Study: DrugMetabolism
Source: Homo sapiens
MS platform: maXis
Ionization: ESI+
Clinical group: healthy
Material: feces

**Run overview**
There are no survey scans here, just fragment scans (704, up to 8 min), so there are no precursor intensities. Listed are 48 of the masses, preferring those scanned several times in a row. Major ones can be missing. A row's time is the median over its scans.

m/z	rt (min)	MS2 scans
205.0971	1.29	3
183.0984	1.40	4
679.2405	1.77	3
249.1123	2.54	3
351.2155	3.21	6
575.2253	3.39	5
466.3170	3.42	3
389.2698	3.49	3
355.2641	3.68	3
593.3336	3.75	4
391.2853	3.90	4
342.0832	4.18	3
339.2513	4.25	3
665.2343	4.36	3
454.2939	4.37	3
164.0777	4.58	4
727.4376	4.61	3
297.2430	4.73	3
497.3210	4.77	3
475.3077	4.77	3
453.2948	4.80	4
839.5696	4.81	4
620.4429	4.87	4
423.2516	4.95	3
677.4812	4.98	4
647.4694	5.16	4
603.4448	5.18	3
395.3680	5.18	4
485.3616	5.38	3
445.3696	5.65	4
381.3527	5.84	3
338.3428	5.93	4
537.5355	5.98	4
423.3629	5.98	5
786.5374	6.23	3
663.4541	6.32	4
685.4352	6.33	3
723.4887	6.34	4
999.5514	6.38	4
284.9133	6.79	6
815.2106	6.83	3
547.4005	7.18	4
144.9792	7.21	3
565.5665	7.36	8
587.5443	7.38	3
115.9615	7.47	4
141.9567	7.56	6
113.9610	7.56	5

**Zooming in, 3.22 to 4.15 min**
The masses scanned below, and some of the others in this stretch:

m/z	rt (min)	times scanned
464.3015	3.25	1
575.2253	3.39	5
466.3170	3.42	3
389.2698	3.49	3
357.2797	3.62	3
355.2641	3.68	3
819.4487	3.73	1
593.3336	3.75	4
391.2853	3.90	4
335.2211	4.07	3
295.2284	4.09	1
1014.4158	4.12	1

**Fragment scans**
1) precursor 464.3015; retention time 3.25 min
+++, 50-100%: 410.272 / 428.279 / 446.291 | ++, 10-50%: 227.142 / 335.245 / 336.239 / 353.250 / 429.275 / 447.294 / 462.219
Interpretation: Ion formula probably C26H42NO6+. Estimated probability 0.78.
Peak assignments:
- 446.291: C26H40NO5+ (loss of H2O)
- 428.279: C26H38NO4+ (loss of 2 H2O)
- 336.239: C16H34NO6+
- 227.142: C16H19O+
Ranked candidates for C26H41NO6 [M+H]+:
- 0.22 7-oxo-glycodeoxycholate, CC(CCC(=O)NCC(=O)O)C1CCC2C3C(=O)CC4CC(O)CCC4(C)C3CC(O)C12C
- 0.78 none of these

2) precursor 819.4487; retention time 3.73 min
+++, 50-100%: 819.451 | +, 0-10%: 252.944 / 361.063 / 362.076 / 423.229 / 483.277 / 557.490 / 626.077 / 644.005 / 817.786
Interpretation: Ion formula probably C42H68NaO14+.

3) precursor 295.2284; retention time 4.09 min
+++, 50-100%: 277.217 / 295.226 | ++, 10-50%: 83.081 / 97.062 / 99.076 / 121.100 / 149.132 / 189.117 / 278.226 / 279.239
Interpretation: Ion formula probably C18H31O3+.

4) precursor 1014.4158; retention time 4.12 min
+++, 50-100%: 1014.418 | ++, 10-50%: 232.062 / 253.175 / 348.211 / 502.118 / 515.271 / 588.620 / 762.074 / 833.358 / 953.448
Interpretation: Ion formula probably C46H70NaO23+. What was isolated is the M+1 isotope of that ion.

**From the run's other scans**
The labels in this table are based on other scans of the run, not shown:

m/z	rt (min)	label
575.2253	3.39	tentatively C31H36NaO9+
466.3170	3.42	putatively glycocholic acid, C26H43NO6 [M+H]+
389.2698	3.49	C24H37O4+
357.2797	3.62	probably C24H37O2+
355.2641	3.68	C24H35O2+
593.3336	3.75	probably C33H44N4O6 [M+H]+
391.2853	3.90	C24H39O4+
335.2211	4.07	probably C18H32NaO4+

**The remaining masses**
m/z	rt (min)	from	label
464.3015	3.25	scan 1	tentatively C26H42NO6+
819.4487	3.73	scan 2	tentatively C42H68NaO14+
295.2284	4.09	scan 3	tentatively C18H31O3+
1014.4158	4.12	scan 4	perhaps an isotope peak of C46H70NaO23+